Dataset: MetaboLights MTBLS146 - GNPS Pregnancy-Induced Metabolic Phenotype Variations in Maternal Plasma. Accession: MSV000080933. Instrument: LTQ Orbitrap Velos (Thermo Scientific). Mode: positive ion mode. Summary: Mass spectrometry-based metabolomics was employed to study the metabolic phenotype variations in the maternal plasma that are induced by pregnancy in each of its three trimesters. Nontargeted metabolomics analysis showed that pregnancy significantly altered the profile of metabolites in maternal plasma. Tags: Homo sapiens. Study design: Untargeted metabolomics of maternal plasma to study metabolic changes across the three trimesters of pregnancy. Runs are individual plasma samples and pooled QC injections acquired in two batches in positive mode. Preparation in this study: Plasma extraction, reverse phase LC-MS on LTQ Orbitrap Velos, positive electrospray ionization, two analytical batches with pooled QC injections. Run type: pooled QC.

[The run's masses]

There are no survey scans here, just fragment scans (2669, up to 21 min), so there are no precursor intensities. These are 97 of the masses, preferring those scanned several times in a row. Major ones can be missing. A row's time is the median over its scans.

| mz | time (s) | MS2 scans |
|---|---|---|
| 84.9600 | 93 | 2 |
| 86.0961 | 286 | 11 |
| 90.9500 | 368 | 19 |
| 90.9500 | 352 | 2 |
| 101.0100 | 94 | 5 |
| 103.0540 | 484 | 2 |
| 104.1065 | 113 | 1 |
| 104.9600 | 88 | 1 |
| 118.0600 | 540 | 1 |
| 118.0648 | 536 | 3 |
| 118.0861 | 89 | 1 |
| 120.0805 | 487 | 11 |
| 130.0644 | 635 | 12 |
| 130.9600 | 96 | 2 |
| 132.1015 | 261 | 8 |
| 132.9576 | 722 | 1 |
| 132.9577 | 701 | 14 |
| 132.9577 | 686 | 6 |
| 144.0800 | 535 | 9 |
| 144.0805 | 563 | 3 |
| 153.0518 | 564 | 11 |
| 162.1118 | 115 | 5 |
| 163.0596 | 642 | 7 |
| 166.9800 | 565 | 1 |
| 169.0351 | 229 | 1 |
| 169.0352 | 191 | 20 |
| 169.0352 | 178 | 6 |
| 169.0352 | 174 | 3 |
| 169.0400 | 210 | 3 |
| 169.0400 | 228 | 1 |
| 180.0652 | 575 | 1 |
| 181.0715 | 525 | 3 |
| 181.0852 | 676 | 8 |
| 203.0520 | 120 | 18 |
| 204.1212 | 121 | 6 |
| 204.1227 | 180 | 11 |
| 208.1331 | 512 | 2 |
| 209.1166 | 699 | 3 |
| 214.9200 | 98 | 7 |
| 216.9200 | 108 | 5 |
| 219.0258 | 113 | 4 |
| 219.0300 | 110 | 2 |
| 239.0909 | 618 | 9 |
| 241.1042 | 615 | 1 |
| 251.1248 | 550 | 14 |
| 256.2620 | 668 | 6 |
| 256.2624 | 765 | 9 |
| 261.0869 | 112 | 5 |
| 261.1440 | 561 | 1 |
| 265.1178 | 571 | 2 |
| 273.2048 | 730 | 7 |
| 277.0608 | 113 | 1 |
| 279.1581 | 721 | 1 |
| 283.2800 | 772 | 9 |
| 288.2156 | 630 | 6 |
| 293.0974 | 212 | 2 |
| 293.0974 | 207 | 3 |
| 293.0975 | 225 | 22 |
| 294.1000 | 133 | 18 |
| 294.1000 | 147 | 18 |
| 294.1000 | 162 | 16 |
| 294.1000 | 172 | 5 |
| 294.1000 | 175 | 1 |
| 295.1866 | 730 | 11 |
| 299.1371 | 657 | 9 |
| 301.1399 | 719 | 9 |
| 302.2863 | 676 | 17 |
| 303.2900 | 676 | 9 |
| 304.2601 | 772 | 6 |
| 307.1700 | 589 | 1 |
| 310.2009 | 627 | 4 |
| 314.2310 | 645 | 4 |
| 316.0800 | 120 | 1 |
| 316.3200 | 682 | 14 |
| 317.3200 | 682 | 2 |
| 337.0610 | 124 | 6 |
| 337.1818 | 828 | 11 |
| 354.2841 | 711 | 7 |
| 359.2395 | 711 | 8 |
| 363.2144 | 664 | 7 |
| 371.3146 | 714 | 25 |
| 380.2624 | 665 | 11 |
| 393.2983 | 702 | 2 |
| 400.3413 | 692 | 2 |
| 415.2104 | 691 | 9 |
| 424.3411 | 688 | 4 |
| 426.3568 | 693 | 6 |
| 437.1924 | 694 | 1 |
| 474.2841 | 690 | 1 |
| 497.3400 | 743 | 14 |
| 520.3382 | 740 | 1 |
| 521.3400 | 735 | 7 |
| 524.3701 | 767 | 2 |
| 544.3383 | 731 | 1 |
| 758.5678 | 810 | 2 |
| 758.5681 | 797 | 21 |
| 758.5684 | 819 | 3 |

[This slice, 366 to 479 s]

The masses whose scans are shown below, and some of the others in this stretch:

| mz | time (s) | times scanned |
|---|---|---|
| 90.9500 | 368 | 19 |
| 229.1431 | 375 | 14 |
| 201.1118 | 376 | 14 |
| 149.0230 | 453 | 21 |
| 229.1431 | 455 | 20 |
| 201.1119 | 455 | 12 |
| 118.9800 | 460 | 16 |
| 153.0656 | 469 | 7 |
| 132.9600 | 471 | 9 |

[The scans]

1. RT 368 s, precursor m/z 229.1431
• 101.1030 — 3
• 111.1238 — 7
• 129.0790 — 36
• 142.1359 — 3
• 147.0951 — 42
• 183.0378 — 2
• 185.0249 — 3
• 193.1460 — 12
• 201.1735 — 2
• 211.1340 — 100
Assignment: Best ion formula, uncertain: C12H21O4+. This scan alone may not settle the call. (p = 0.85).
Peaks:
- m/z 211.1340 C12H19O3+ loss of H2O

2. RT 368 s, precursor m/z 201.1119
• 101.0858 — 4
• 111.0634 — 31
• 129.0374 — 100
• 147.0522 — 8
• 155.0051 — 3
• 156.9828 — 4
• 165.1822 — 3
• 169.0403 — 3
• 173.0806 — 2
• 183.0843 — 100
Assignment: Best ion formula, uncertain: C10H17O4+. This scan alone may not settle the call. Some main peaks are unassigned, so the spectrum may be mixed.

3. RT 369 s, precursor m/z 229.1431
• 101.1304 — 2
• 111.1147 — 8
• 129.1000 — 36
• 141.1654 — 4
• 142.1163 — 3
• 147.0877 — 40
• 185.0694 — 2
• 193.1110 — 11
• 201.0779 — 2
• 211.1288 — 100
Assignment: Best ion formula, uncertain: C12H21O4+. This scan alone may not settle the call.

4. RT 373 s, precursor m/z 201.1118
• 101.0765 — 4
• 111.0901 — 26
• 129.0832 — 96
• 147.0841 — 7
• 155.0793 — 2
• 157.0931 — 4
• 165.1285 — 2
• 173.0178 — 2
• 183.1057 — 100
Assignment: Best ion formula, uncertain: C10H17O4+. This scan alone may not settle the call. Some main peaks are unassigned, so the spectrum may be mixed.

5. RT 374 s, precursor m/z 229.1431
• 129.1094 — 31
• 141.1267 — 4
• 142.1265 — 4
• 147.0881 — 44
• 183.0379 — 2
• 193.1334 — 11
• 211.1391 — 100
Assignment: Best ion formula, uncertain: C12H21O4+. This scan alone may not settle the call. Some main peaks are unassigned, so the spectrum may be mixed.

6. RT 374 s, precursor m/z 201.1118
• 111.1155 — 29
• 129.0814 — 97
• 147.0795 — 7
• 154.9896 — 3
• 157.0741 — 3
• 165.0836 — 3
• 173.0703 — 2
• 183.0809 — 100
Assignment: Best ion formula, uncertain: C10H17O4+. This scan alone may not settle the call. Some main peaks are unassigned, so the spectrum may be mixed.

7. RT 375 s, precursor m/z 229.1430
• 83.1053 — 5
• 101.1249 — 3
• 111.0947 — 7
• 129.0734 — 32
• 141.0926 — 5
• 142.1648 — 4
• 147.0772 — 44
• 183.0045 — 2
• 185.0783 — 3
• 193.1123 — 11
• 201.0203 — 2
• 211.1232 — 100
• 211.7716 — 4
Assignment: Best ion formula, uncertain: C12H21O4+. This scan alone may not settle the call. Some main peaks are unassigned, so the spectrum may be mixed.

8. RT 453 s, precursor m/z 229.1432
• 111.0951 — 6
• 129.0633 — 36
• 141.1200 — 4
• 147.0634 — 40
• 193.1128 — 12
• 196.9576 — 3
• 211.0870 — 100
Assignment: Composition C12H21O4+; not identified further. This scan alone may not settle the call. Some main peaks are unassigned, so the spectrum may be mixed.

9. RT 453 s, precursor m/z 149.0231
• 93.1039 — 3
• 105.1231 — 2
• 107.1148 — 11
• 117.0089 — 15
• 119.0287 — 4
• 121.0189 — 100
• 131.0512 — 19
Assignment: Best ion formula, uncertain: C8H5O3+. This scan alone may not settle the call. Some main peaks are unassigned, so the spectrum may be mixed.

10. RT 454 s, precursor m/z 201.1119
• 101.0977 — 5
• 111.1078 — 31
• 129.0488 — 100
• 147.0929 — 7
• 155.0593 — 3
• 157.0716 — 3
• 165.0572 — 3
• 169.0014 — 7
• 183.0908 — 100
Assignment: Best ion formula, uncertain: C10H17O4+. This scan alone may not settle the call. Some main peaks are unassigned, so the spectrum may be mixed.

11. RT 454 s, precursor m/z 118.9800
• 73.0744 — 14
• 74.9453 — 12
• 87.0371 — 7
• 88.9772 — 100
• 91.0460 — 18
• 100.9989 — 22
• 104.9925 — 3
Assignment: Reads as inorganic or metal-containing ion. This scan alone may not settle the call. (p = 0.78)

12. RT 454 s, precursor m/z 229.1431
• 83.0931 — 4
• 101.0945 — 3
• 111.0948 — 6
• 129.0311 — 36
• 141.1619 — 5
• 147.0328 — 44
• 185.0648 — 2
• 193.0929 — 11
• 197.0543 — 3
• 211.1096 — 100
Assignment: Best ion formula, uncertain: C12H21O4+. This scan alone may not settle the call. Some main peaks are unassigned, so the spectrum may be mixed.

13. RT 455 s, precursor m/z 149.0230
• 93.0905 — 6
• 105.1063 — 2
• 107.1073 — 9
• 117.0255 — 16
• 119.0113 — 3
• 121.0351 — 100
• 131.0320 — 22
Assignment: Best ion formula, uncertain: C8H5O3+. This scan alone may not settle the call. Some main peaks are unassigned, so the spectrum may be mixed.

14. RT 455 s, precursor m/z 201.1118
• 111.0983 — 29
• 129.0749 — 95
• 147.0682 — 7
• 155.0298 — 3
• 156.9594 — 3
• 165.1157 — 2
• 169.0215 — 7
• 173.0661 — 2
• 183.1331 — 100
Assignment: Best ion formula, uncertain: C10H17O4+. This scan alone may not settle the call. Some main peaks are unassigned, so the spectrum may be mixed.

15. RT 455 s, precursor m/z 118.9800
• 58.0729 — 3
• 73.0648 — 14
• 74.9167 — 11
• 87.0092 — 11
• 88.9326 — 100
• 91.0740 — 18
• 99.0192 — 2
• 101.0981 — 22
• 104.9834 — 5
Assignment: Reads as inorganic or metal-containing ion. This scan alone may not settle the call. (p = 0.78)

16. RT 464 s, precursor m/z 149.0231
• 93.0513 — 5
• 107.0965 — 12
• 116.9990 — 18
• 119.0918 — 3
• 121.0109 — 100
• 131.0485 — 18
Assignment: Best ion formula, uncertain: C8H5O3+. This scan alone may not settle the call. Some main peaks are unassigned, so the spectrum may be mixed.

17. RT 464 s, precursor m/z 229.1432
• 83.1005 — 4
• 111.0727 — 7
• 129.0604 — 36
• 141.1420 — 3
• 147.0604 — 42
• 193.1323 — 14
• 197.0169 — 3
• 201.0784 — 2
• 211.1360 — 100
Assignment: Best ion formula, uncertain: C12H21O4+. This scan alone may not settle the call.

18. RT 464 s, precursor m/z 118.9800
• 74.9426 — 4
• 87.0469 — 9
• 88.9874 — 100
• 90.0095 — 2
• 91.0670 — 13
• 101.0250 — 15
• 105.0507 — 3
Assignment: Reads as inorganic or metal-containing ion. This scan alone may not settle the call. (p = 0.78)

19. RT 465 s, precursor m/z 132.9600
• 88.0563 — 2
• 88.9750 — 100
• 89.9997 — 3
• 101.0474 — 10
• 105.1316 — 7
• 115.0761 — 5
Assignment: Reads as inorganic or metal-containing ion. This scan alone may not settle the call. (p = 0.78)

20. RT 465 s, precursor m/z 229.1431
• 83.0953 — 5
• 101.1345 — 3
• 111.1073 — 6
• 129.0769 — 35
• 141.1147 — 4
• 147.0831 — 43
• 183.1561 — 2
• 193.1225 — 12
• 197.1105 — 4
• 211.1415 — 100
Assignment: Best ion formula, uncertain: C12H21O4+. This scan alone may not settle the call. Some main peaks are unassigned, so the spectrum may be mixed.

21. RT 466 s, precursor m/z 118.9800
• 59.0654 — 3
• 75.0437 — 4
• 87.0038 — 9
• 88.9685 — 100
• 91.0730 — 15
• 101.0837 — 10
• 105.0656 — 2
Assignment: Reads as inorganic or metal-containing ion. This scan alone may not settle the call. (p = 0.78)

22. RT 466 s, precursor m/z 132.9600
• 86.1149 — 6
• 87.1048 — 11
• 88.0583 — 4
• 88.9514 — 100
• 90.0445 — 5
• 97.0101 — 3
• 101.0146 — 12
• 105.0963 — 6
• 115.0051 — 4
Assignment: Reads as inorganic or metal-containing ion. This scan alone may not settle the call. (p = 0.78)

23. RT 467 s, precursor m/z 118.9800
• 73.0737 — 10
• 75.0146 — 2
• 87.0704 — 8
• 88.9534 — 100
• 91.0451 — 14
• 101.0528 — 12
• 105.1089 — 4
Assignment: Reads as inorganic or metal-containing ion. This scan alone may not settle the call. (p = 0.78)

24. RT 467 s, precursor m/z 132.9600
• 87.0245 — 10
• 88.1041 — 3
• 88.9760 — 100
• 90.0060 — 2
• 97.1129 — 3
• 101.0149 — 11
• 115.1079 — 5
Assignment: Reads as inorganic or metal-containing ion. This scan alone may not settle the call. (p = 0.78)

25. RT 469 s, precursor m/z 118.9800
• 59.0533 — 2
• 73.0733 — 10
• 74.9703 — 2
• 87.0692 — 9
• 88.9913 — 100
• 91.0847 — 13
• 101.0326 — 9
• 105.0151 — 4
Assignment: Reads as inorganic or metal-containing ion. This scan alone may not settle the call. (p = 0.78)

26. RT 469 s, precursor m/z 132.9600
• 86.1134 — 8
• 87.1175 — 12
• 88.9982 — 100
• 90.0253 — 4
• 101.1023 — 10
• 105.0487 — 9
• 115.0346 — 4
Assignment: Reads as inorganic or metal-containing ion. This scan alone may not settle the call. (p = 0.78)

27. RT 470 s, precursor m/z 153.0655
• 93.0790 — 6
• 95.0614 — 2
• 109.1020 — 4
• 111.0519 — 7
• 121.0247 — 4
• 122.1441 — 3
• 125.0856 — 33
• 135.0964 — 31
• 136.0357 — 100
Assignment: Best ion formula, uncertain: C7H9N2O2+.

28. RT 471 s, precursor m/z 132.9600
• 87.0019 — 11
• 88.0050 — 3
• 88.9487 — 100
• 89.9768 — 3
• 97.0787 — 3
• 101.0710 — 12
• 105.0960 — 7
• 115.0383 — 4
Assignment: Reads as inorganic or metal-containing ion. This scan alone may not settle the call. (p = 0.78)

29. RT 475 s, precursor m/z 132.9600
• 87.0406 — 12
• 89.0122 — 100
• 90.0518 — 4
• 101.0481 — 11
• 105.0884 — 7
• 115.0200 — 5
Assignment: Reads as inorganic or metal-containing ion. This scan alone may not settle the call. (p = 0.78)

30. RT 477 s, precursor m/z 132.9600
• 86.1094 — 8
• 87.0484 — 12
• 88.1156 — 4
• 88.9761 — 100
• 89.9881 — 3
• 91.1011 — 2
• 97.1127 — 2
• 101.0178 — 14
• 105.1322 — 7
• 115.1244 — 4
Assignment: Reads as inorganic or metal-containing ion. This scan alone may not settle the call. (p = 0.78)

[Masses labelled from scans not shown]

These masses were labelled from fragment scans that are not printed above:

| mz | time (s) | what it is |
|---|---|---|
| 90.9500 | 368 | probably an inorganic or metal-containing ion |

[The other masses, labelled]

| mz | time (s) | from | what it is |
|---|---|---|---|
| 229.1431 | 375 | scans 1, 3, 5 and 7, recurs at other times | tentatively C12H21O4+ (perhaps background, or a peak's tail) |
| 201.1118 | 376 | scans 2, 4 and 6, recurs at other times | tentatively C10H17O4+ (the spectrum may be mixed) (perhaps background, or a peak's tail) |
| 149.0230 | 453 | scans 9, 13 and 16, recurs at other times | tentatively C8H5O3+ (the spectrum may be mixed) (perhaps background, or a peak's tail) |
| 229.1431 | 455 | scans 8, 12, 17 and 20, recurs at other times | probably C12H21O4+ (the spectrum may be mixed) (perhaps background, or a peak's tail) |
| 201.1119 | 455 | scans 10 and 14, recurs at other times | tentatively C10H17O4+ (the spectrum may be mixed) (perhaps background, or a peak's tail) |
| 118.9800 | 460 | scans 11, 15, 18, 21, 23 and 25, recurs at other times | probably an inorganic or metal-containing ion (perhaps background, or a peak's tail) |
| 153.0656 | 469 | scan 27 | tentatively C7H9N2O2+ |
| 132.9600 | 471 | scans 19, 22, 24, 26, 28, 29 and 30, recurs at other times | probably an inorganic or metal-containing ion (perhaps background, or a peak's tail) |